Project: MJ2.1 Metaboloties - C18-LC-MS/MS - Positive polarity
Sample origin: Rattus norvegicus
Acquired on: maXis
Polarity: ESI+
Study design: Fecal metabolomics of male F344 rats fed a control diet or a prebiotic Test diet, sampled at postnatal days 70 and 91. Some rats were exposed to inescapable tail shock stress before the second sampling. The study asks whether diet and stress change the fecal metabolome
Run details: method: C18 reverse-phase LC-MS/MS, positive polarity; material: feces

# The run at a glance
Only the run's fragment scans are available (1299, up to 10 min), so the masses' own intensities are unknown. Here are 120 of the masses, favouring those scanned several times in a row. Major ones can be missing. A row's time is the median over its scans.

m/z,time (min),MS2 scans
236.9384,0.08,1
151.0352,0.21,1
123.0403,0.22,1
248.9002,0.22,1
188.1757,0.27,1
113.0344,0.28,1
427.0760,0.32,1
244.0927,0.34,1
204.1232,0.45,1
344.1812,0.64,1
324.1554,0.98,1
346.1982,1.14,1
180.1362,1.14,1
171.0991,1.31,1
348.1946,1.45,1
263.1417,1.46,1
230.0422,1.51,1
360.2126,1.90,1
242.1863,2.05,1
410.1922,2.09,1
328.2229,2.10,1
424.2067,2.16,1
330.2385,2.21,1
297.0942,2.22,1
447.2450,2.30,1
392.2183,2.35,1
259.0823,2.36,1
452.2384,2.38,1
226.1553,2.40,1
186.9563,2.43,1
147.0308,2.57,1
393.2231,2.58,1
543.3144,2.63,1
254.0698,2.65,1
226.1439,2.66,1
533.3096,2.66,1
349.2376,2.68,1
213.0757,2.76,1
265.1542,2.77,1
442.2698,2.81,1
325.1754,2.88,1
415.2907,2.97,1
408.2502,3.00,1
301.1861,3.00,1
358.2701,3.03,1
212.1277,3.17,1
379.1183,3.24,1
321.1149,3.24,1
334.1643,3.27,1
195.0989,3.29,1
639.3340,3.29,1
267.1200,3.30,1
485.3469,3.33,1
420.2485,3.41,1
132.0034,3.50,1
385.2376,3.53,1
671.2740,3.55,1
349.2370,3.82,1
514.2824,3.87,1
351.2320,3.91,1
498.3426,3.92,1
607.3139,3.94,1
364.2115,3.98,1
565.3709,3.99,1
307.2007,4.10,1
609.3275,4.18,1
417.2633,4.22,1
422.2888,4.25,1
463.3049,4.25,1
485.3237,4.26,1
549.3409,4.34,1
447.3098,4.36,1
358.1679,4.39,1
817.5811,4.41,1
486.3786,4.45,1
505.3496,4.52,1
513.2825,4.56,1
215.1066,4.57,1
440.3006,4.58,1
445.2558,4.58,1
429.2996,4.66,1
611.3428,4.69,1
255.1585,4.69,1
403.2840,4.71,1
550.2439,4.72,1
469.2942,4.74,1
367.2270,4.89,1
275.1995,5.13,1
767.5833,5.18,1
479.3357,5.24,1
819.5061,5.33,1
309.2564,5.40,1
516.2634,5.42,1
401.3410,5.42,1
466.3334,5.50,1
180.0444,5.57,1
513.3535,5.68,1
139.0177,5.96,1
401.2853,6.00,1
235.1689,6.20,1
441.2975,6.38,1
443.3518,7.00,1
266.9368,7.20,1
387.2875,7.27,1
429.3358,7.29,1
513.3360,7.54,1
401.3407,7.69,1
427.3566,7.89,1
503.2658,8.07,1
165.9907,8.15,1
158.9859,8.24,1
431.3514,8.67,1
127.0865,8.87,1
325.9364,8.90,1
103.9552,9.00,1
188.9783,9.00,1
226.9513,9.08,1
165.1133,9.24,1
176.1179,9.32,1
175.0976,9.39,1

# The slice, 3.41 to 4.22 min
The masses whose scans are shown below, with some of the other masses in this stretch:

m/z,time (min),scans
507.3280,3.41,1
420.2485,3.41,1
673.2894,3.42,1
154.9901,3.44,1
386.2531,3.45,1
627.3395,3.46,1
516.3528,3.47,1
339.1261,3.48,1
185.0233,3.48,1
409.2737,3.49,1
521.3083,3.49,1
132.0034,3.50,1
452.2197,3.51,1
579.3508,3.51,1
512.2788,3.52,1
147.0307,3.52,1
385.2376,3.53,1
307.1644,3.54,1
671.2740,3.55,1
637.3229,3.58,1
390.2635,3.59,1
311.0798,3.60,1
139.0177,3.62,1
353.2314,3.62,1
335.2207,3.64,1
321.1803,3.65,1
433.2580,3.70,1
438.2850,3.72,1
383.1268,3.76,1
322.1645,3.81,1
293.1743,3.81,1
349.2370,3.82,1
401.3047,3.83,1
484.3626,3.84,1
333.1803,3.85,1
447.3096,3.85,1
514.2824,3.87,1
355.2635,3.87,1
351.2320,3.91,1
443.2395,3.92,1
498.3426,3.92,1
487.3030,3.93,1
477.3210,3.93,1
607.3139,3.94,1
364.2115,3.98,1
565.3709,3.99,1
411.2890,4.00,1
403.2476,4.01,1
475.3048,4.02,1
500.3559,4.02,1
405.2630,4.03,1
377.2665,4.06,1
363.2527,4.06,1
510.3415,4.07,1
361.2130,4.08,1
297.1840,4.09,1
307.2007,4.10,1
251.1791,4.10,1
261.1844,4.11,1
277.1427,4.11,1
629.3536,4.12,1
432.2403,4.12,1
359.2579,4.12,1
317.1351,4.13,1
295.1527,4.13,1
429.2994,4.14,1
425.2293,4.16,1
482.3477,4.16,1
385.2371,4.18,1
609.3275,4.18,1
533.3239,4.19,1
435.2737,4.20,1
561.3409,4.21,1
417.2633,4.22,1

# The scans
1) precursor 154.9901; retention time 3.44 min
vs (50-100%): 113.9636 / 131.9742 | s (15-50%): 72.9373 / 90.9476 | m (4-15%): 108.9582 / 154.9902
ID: Reads as inorganic or metal-containing ion. (p = 0.80)

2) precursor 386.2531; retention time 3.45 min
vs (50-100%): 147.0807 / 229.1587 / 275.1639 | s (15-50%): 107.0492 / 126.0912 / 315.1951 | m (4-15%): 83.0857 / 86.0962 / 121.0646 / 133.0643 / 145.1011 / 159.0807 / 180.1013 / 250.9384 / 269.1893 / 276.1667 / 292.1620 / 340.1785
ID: Best ion formula, uncertain: C20H36NO6+. Another ion of the same compound would help confirm this. (p = 0.83).
Peak assignments: 315.1951: C20H27O3+; 275.1639: C17H23O3+; 269.1893: C19H25O+; 180.1013: C10H14NO2+; 159.0807: C11H11O+; 147.0807: C10H11O+; 145.1011: C11H13+; 133.0643: C9H9O+; 121.0646: C8H9O+; 107.0492: C7H7O+; 83.0857: C6H11+

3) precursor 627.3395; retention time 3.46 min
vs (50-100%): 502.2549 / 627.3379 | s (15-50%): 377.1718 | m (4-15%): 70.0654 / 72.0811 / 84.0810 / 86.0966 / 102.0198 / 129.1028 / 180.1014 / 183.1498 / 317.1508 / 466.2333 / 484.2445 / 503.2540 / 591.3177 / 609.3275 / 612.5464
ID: Likely formula C33H46N4O8 ([M+H]+, ion C33H47N4O8+). (p = 0.85). Likely class: Tetrapyrroles and derivatives. This scan alone may not settle the call.
Peak assignments: 627.3379: C33H47N4O8+ precursor; 609.3275: C33H45N4O7+ (H2O lost); 591.3177: C33H43N4O6+ (2 H2O lost); 503.2540: C30H35N2O5+; 502.2549: C26H36N3O7+ (C7H11NO lost); 484.2445: C26H34N3O6+ (C7H13NO2 lost); 466.2333: C26H32N3O5+ (C7H15NO3 lost); 377.1718: C19H25N2O6+; 317.1508: C17H21N2O4+; 183.1498: C10H19N2O+; 180.1014: C10H14NO2+; 129.1028: C6H13N2O+; 86.0966: C5H12N+; 84.0810: C5H10N+; 72.0811: C4H10N+; 70.0654: C4H8N+

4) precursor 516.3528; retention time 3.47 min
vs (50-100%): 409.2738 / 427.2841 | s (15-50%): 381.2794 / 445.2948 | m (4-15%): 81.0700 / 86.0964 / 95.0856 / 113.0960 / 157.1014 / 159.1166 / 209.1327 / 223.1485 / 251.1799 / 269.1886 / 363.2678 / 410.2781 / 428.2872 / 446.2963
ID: Likely formula C27H46O8 ([M+NH4]+, ion C27H50NO8+). (p = 0.88). Likely class: Steroids and steroid derivatives.
Peak assignments: 445.2948: C27H41O5+; 427.2841: C27H39O4+; 381.2794: C26H37O2+; 251.1799: C19H23+; 223.1485: C17H19+; 209.1327: C16H17+; 159.1166: C12H15+; 157.1014: C12H13+; 113.0960: C7H13O+; 95.0856: C7H11+; 81.0700: C6H9+

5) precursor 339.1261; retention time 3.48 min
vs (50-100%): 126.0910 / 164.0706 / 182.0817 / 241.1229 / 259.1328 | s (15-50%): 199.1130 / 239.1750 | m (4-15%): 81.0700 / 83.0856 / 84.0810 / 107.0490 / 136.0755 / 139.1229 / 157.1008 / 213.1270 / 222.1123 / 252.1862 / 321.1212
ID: Fragments with one fitting formula: 157.1008 C12H13+, 139.1229 C8H15N2+, 136.0755 C8H10NO+, 107.0490 C7H7O+, 84.0810 C5H10N+, 83.0856 C6H11+, 81.0700 C6H9+.

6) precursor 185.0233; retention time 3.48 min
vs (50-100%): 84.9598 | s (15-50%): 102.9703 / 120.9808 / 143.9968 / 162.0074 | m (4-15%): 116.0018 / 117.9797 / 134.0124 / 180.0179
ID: Probably not a sample metabolite as such: calcium adduct ion, CaC5H9N2O3+. (p = 0.93)

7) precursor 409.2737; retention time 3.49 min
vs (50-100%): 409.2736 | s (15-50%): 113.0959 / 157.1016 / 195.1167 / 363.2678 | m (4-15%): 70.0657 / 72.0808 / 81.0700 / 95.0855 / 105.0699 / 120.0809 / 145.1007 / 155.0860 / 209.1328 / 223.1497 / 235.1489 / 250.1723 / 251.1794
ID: Losses from the precursor: CH2O2 to 363.2678. Fragments with one fitting formula: 157.1016 C12H13+, 155.0860 C12H11+, 145.1007 C11H13+, 120.0809 C8H10N+, 105.0699 C8H9+, 95.0855 C7H11+, 81.0700 C6H9+, 72.0808 C4H10N+, 70.0657 C4H8N+.

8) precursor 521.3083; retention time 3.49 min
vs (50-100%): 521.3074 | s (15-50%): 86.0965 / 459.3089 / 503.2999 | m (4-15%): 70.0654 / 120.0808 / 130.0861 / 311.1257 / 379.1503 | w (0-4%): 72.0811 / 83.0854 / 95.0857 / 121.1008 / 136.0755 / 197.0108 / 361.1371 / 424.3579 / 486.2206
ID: Comes out with scan 4, and together they fit one molecule, C27H46O8, as [M+NH4]+ there and [M+Na]+ here. From this scan alone: Losses from the precursor: H2O to 503.2999. Fragments with one fitting formula: 130.0861 C6H12NO2+, 121.1008 C9H13+, 120.0808 C8H10N+, 95.0857 C7H11+, 86.0965 C5H12N+, 83.0854 C6H11+, 72.0811 C4H10N+, 70.0654 C4H8N+.

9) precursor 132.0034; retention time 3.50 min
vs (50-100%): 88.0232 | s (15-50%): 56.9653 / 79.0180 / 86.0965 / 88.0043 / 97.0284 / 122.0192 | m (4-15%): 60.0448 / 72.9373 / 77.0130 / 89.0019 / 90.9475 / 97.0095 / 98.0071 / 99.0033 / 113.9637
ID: Not annotated.

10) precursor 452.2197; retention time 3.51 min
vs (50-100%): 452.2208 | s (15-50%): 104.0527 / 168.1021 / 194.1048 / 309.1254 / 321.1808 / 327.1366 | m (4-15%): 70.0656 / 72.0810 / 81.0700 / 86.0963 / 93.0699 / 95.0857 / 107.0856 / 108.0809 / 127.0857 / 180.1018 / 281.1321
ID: Fragments with one fitting formula: 108.0809 C7H10N+, 107.0856 C8H11+, 95.0857 C7H11+, 93.0699 C7H9+, 86.0963 C5H12N+, 81.0700 C6H9+, 72.0810 C4H10N+, 70.0656 C4H8N+.

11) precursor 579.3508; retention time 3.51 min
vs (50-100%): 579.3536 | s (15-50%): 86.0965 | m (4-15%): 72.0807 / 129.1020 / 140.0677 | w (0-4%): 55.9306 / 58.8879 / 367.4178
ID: Fragments with one fitting formula: 86.0965 C5H12N+, 72.0807 C4H10N+.

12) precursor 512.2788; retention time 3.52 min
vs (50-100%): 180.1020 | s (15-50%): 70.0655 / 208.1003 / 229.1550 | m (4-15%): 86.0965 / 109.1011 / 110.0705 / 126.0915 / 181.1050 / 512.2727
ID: Best ion formula, uncertain: C25H42N3O6S+. (p = 0.50).
Peak assignments: 229.1550: C11H21N2O3+; 208.1003: C8H18NO3S+; 180.1020: C10H14NO2+; 126.0915: C7H12NO+; 110.0705: C5H8N3+; 109.1011: C8H13+; 86.0965: C5H12N+; 70.0655: C4H8N+

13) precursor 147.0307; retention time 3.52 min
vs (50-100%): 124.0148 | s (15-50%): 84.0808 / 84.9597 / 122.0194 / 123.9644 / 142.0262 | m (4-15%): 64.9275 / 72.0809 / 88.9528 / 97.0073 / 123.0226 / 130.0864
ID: Not annotated.

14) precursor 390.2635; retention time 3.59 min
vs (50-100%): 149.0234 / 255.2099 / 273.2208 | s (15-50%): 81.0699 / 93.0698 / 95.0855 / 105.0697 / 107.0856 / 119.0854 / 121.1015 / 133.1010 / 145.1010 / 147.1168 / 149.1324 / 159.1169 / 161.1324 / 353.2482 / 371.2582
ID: Ion formula C23H36NO4+; adduct and structure open. (p = 0.99).
Peak assignments: 273.2208: C19H29O+ (C4H7NO3 lost); 255.2099: C19H27+ (C4H9NO4 lost); 161.1324: C12H17+; 159.1169: C12H15+; 149.1324: C11H17+; 149.0234: C8H5O3+; 147.1168: C11H15+; 145.1010: C11H13+; 133.1010: C10H13+; 121.1015: C9H13+; 119.0854: C9H11+; 107.0856: C8H11+; 105.0697: C8H9+; 95.0855: C7H11+; 93.0698: C7H9+; 81.0699: C6H9+

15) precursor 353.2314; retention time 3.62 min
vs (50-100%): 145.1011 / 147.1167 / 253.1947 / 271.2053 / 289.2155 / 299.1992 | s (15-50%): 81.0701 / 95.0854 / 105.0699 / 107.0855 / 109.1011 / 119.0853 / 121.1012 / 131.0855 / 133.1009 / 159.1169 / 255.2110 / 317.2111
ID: Ion formula C20H33O5+; adduct and structure open. (p = 0.97).
Peak assignments: 317.2111: C20H29O3+ (2 H2O lost); 299.1992: C20H27O2+ (3 H2O lost); 289.2155: C19H29O2+ (CH2O2 + H2O lost); 271.2053: C19H27O+; 255.2110: C19H27+; 253.1947: C19H25+; 159.1169: C12H15+ (C8H18O5 lost); 147.1167: C11H15+; 145.1011: C11H13+; 133.1009: C10H13+; 131.0855: C10H11+; 121.1012: C9H13+; 119.0853: C9H11+; 109.1011: C8H13+; 107.0855: C8H11+; 105.0699: C8H9+; 95.0854: C7H11+; 81.0701: C6H9+

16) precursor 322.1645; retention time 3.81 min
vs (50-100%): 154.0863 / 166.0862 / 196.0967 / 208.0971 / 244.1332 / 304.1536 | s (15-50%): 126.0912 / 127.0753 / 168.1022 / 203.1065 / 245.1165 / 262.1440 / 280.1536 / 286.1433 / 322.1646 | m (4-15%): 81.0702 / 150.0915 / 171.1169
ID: Likely formula C17H23NO5 ([M+H]+, ion C17H24NO5+). (p = 0.72).
Peak assignments: 322.1646: C17H24NO5+ precursor; 304.1536: C17H22NO4+ (H2O lost); 286.1433: C17H20NO3+ (2 H2O lost); 280.1536: C15H22NO4+ (C2H2O lost); 262.1440: C15H20NO3+ (C2H4O2 lost); 245.1165: C15H17O3+ (C2H7NO2 lost); 244.1332: C15H18NO2+ (C2H6O3 lost); 208.0971: C11H14NO3+ (C6H10O2 lost); 203.1065: C13H15O2+ (C4H9NO3 lost); 196.0967: C10H14NO3+ (C7H10O2 lost); 171.1169: C13H15+ (C4H9NO5 lost); 168.1022: C9H14NO2+ (C8H10O3 lost); 166.0862: C9H12NO2+ (C8H12O3 lost); 154.0863: C8H12NO2+ (C9H12O3 lost); 150.0915: C9H12NO+ (C8H12O4 lost); 127.0753: C7H11O2+ (C10H13NO3 lost); 126.0912: C7H12NO+ (C10H12O4 lost); 81.0702: C6H9+

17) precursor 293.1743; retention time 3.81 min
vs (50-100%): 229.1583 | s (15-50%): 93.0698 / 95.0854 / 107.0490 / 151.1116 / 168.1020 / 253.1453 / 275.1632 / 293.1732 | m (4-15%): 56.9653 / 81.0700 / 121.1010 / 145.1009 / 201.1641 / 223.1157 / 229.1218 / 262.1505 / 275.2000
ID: Best ion formula, uncertain: C17H25O4+. (p = 0.80).
Peak assignments: 293.1732: C17H25O4+ precursor; 275.1632: C17H23O3+ (H2O lost); 229.1583: C16H21O+ (CH2O2 + H2O lost); 229.1218: C15H17O2+; 201.1641: C15H21+ (C2H4O4 lost); 151.1116: C10H15O+ (C7H10O3 lost); 145.1009: C11H13+ (C6H12O4 lost); 121.1010: C9H13+ (C8H12O4 lost); 107.0490: C7H7O+ (C10H18O3 lost); 95.0854: C7H11+ (C10H14O4 lost); 93.0698: C7H9+; 81.0700: C6H9+

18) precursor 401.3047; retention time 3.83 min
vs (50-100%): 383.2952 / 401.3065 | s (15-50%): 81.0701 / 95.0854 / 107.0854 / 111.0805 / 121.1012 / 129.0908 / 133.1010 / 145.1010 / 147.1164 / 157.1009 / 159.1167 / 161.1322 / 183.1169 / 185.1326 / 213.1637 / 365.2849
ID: Ion formula C26H41O3+; adduct and structure open. (p = 1.00). Likely class: Steroids and steroid derivatives.
Peak assignments: 401.3065: C26H41O3+ precursor; 383.2952: C26H39O2+ (H2O lost); 365.2849: C26H37O+ (2 H2O lost); 213.1637: C16H21+ (C10H20O3 lost); 185.1326: C14H17+; 183.1169: C14H15+; 161.1322: C12H17+; 159.1167: C12H15+; 157.1009: C12H13+; 147.1164: C11H15+; 145.1010: C11H13+; 133.1010: C10H13+; 129.0908: C7H13O2+; 121.1012: C9H13+; 111.0805: C7H11O+; 107.0854: C8H11+; 95.0854: C7H11+; 81.0701: C6H9+

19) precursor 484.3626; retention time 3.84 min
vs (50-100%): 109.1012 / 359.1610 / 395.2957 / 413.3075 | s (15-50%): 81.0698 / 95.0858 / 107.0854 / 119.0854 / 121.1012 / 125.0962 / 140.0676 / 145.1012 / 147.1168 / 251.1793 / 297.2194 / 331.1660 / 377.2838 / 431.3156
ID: Likely formula C27H46O6 ([M+NH4]+, ion C27H50NO6+). (p = 0.95). Likely class: Steroids and steroid derivatives.
Peak assignments: 431.3156: C27H43O4+ (2 H2O + NH3 lost); 395.2957: C27H39O2+; 251.1793: C19H23+; 147.1168: C11H15+; 145.1012: C11H13+; 125.0962: C8H13O+; 121.1012: C9H13+; 119.0854: C9H11+; 109.1012: C8H13+; 107.0854: C8H11+; 95.0858: C7H11+; 81.0698: C6H9+

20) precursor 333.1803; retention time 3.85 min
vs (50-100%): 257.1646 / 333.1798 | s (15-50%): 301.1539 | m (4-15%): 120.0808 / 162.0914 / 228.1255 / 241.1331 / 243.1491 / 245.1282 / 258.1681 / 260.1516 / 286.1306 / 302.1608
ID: Likely formula C18H24N2O4 ([M+H]+, ion C18H25N2O4+). (p = 0.98).
Peak assignments: 333.1798: C18H25N2O4+ precursor; 301.1539: C17H21N2O3+ (CH4O lost); 257.1646: C16H21N2O+ (C2H4O3 lost); 245.1282: C14H17N2O2+ (C4H8O2 lost); 243.1491: C15H19N2O+ (C3H6O3 lost); 241.1331: C15H17N2O+ (C3H8O3 lost); 162.0914: C10H12NO+ (C8H13NO3 lost); 120.0808: C8H10N+

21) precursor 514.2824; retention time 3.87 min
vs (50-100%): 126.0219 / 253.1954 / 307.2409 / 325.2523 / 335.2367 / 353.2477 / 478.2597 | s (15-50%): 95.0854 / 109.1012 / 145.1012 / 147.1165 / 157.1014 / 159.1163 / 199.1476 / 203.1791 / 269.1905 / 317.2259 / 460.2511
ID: Likely formula C26H43NO7S ([M+H]+, ion C26H44NO7S+). (p = 0.96). Likely class: Steroids and steroid derivatives.
Ranked candidates for C26H43NO7S [M+H]+: 20% CC(=CCC(=O)NCCS(=O)(=O)O)C1CCC2C3C(O)C(O)C4CC(O)CCC4(C)C3CCC12C (in silico); 3% CC(C=CC(=O)NCCS(=O)(=O)O)C1CCC2C3C(O)CC4CC(O)CCC4(C)C3CC(O)C12C (in silico); 77% other
Peak assignments: 460.2511: C26H38NO4S+ (3 H2O lost); 353.2477: C24H33O2+; 335.2367: C24H31O+; 325.2523: C23H33O+; 317.2259: C24H29+; 307.2409: C23H31+; 269.1905: C19H25O+; 253.1954: C19H25+; 203.1791: C15H23+; 199.1476: C15H19+; 159.1163: C12H15+; 157.1014: C12H13+; 147.1165: C11H15+; 145.1012: C11H13+; 126.0219: C2H8NO3S+; 109.1012: C8H13+; 95.0854: C7H11+

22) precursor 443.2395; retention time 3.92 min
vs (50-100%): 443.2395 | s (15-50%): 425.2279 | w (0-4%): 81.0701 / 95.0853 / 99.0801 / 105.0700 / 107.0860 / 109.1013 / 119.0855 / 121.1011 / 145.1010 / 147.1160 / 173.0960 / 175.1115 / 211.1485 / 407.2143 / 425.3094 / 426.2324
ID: Likely formula C24H36O6 ([M+Na]+, ion C24H36NaO6+). (p = 0.92).
Peak assignments: 443.2395: C24H36NaO6+ precursor; 425.2279: C24H34NaO5+ (H2O lost); 211.1485: C16H19+; 175.1115: C12H15O+; 173.0960: C12H13O+; 147.1160: C11H15+; 145.1010: C11H13+; 121.1011: C9H13+; 119.0855: C9H11+; 109.1013: C8H13+; 107.0860: C8H11+; 105.0700: C8H9+; 99.0801: C6H11O+; 95.0853: C7H11+; 81.0701: C6H9+

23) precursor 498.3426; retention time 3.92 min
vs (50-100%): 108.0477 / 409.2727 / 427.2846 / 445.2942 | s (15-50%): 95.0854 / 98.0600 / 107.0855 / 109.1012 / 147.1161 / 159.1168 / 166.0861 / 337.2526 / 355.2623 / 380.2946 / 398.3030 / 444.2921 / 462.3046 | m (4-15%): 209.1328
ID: Ion formula C27H48NO7+; adduct and structure open. (p = 0.93). Likely class: Steroids and steroid derivatives.
Peak assignments: 445.2942: C27H41O5+ (2 H2O + NH3 lost); 427.2846: C27H39O4+; 409.2727: C27H37O3+; 380.2946: C26H38NO+; 355.2623: C24H35O2+; 337.2526: C24H33O+; 209.1328: C16H17+; 166.0861: C9H12NO2+; 159.1168: C12H15+; 147.1161: C11H15+; 109.1012: C8H13+; 107.0855: C8H11+; 95.0854: C7H11+

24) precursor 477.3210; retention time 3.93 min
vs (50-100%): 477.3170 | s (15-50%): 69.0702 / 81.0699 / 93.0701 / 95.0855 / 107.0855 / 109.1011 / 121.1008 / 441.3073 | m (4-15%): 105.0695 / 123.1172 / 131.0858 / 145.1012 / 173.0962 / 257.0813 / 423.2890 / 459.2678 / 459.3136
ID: Losses from the precursor: 3 H2O to 423.2890. Fragments with one fitting formula: 145.1012 C11H13+, 131.0858 C10H11+, 123.1172 C9H15+, 121.1008 C9H13+, 109.1011 C8H13+, 107.0855 C8H11+, 105.0695 C8H9+, 95.0855 C7H11+, 93.0701 C7H9+, 81.0699 C6H9+, 69.0702 C5H9+.

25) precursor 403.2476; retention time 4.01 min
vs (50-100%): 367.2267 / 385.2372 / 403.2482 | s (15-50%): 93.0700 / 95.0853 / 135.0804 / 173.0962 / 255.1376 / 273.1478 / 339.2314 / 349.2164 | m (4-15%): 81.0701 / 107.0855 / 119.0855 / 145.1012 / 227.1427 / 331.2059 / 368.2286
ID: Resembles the [M+H-2H2O]+ spectrum of 3alpha,6beta,7beta,12alpha-Tetrahydroxy-5beta-cholan-24-oic Acid (CC(CCC(=O)O)C1CCC2C3C(O)C(O)C4CC(O)CCC4(C)C3CC(O)C12C, m/z 389.2686); the precursor differs by +O -H2. 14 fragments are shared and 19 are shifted. That gives C24H35O5+. The scaffold is a hypothesis.
Peak assignments: 403.2482: C24H35O5+ precursor; 385.2372: C24H33O4+ (H2O lost); 367.2267: C24H31O3+ (2 H2O lost); 349.2164: C24H29O2+ (3 H2O lost); 339.2314: C23H31O2+ (CH2O2 + H2O lost); 331.2059: C24H27O+; 273.1478: C17H21O3+ (C7H14O2 lost); 255.1376: C17H19O2+ (C7H16O3 lost); 227.1427: C16H19O+ (C8H16O4 lost); 173.0962: C12H13O+; 145.1012: C11H13+; 119.0855: C9H11+; 107.0855: C8H11+; 95.0853: C7H11+

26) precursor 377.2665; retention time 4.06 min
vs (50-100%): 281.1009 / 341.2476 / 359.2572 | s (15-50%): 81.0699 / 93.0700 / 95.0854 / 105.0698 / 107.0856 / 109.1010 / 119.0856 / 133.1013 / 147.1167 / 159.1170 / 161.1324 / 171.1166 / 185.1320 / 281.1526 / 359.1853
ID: Ion formula C23H37O4+; adduct and structure open. Another ion of the same compound would help confirm this. (p = 0.94).
Peak assignments: 359.2572: C23H35O3+ (H2O lost); 341.2476: C23H33O2+ (2 H2O lost); 185.1320: C14H17+ (C9H20O4 lost); 171.1166: C13H15+; 161.1324: C12H17+; 159.1170: C12H15+; 147.1167: C11H15+; 133.1013: C10H13+; 119.0856: C9H11+; 109.1010: C8H13+; 107.0856: C8H11+; 105.0698: C8H9+; 95.0854: C7H11+; 93.0700: C7H9+; 81.0699: C6H9+

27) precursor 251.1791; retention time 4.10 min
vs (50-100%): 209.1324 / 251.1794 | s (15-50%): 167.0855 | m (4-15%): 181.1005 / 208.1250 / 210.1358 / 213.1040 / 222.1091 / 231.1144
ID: Ion formula C19H23+; adduct and structure open. (p = 1.00).
Peak assignments: 251.1794: C19H23+ precursor; 209.1324: C16H17+ (C3H6 lost); 208.1250: C16H16+•; 181.1005: C14H13+ (C5H10 lost); 167.0855: C13H11+ (C6H12 lost)

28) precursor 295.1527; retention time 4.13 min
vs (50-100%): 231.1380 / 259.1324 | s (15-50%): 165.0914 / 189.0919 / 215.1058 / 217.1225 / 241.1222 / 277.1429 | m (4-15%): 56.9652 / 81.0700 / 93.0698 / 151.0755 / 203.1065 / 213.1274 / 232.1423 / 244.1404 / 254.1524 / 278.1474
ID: Likely formula C16H22O5 ([M+H]+, ion C16H23O5+). (p = 0.77).
Ranked candidates for C16H22O5 [M+H]+: 48% Tocopheronic acid, CC1=C(C)C(=O)C(CCC(C)(O)CCC(=O)O)=C(C)C1=O; 52% other
Peak assignments: 277.1429: C16H21O4+ (H2O lost); 259.1324: C16H19O3+ (2 H2O lost); 241.1222: C16H17O2+ (3 H2O lost); 231.1380: C15H19O2+ (CH2O2 + H2O lost); 217.1225: C14H17O2+ (C2H6O3 lost); 215.1058: C14H15O2+; 213.1274: C15H17O+; 203.1065: C13H15O2+ (C3H8O3 lost); 189.0919: C12H13O2+ (C4H10O3 lost); 165.0914: C10H13O2+ (C6H10O3 lost); 151.0755: C9H11O2+ (C7H12O3 lost); 93.0698: C7H9+; 81.0700: C6H9+

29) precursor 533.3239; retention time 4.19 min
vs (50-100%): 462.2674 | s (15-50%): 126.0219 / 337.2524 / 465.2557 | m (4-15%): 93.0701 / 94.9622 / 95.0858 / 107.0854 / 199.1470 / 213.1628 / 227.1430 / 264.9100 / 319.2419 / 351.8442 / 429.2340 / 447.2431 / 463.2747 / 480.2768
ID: [M+NH4]+ of C26H45NO7S. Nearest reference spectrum Taurocholic acid, CC(CCC(O)=NCCS(=O)(=O)O)C1CCC2C3C(O)CC4CC(O)CCC4(C)C3CC(O)C12C; the fit is partial, so an isomer is as likely. Compound class: Steroids and steroid derivatives.
Peak assignments: 480.2768: C26H42NO5S+ (2 H2O + NH3 lost); 462.2674: C26H40NO4S+; 227.1430: C16H19O+; 213.1628: C16H21+; 126.0219: C2H8NO3S+

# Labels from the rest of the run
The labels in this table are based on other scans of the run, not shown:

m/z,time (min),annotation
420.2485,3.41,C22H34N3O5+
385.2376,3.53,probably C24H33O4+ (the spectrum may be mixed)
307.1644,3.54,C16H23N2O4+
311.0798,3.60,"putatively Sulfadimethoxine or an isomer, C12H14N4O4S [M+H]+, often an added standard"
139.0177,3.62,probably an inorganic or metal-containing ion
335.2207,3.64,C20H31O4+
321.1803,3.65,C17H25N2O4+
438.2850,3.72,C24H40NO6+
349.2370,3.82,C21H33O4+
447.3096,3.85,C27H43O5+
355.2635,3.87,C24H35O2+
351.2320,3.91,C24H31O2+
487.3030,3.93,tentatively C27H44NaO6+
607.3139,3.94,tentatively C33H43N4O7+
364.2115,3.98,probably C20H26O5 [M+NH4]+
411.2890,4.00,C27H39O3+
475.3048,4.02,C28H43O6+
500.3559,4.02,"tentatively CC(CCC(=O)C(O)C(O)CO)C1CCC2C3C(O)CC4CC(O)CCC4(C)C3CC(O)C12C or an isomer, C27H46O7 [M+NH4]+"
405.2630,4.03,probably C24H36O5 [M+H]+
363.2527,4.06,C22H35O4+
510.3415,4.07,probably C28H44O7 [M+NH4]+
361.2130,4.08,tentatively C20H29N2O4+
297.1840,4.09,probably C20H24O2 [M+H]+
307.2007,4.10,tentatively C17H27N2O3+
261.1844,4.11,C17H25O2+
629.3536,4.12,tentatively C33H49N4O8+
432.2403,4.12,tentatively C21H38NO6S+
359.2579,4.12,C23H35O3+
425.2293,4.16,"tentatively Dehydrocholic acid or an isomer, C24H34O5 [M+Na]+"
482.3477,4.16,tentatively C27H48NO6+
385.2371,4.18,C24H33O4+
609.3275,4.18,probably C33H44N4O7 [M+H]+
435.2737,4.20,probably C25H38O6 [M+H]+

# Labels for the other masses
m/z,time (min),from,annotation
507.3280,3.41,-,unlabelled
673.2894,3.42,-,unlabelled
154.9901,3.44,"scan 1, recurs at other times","probably an inorganic or metal-containing ion (perhaps background, or a peak's tail)"
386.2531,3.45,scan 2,tentatively C20H36NO6+
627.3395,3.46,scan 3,probably C33H46N4O8 [M+H]+
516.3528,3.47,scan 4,probably C27H46O8 [M+NH4]+
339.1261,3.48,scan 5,unlabelled
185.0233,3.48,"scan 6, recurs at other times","probably a calcium adduct ion (perhaps background, or a peak's tail)"
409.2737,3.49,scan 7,unlabelled
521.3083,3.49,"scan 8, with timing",probably [M+Na]+ of the molecule that gives 516.3528 (C27H46O8)
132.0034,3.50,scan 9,unlabelled
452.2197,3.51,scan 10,unlabelled
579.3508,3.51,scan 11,unlabelled
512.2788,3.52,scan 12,tentatively C25H42N3O6S+
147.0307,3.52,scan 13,unlabelled
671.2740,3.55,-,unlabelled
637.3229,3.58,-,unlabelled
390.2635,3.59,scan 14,C23H36NO4+
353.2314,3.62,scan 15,C20H33O5+
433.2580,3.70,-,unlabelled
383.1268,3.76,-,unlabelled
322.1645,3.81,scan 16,probably C17H23NO5 [M+H]+
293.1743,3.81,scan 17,tentatively C17H25O4+
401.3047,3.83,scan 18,C26H41O3+
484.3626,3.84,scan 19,probably C27H46O6 [M+NH4]+
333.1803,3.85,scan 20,probably C18H24N2O4 [M+H]+
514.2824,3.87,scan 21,probably C26H43NO7S [M+H]+
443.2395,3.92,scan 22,probably C24H36O6 [M+Na]+
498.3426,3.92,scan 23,C27H48NO7+
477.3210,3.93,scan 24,unlabelled
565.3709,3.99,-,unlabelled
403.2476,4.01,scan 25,C24H35O5+
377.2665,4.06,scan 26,probably C23H37O4+
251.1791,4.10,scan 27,C19H23+
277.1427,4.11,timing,probably [M+H-H2O]+ of the molecule that gives 295.1527 (C16H22O5)
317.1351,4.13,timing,probably [M+Na]+ of the molecule that gives 295.1527 (C16H22O5)
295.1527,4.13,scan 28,probably C16H22O5 [M+H]+
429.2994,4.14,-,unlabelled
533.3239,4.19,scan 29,"tentatively Taurocholic acid or an isomer, C26H45NO7S [M+NH4]+"
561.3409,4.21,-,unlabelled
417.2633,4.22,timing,probably [M+H-H2O]+ of the molecule that gives 435.2737 (C25H38O6)

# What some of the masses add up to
- At 3.47 min, 2 masses probably come from one molecule, C27H46O8: 516.3528 [M+NH4]+ and 521.3083 [M+Na]+.
- At 4.13 min, 3 masses probably come from one molecule, C16H22O5: 295.1527 [M+H]+, 317.1351 [M+Na]+ and 277.1427 [M+H-H2O]+.
- At 4.20 min, 2 masses probably come from one molecule, C25H38O6: 435.2737 [M+H]+ and 417.2633 [M+H-H2O]+.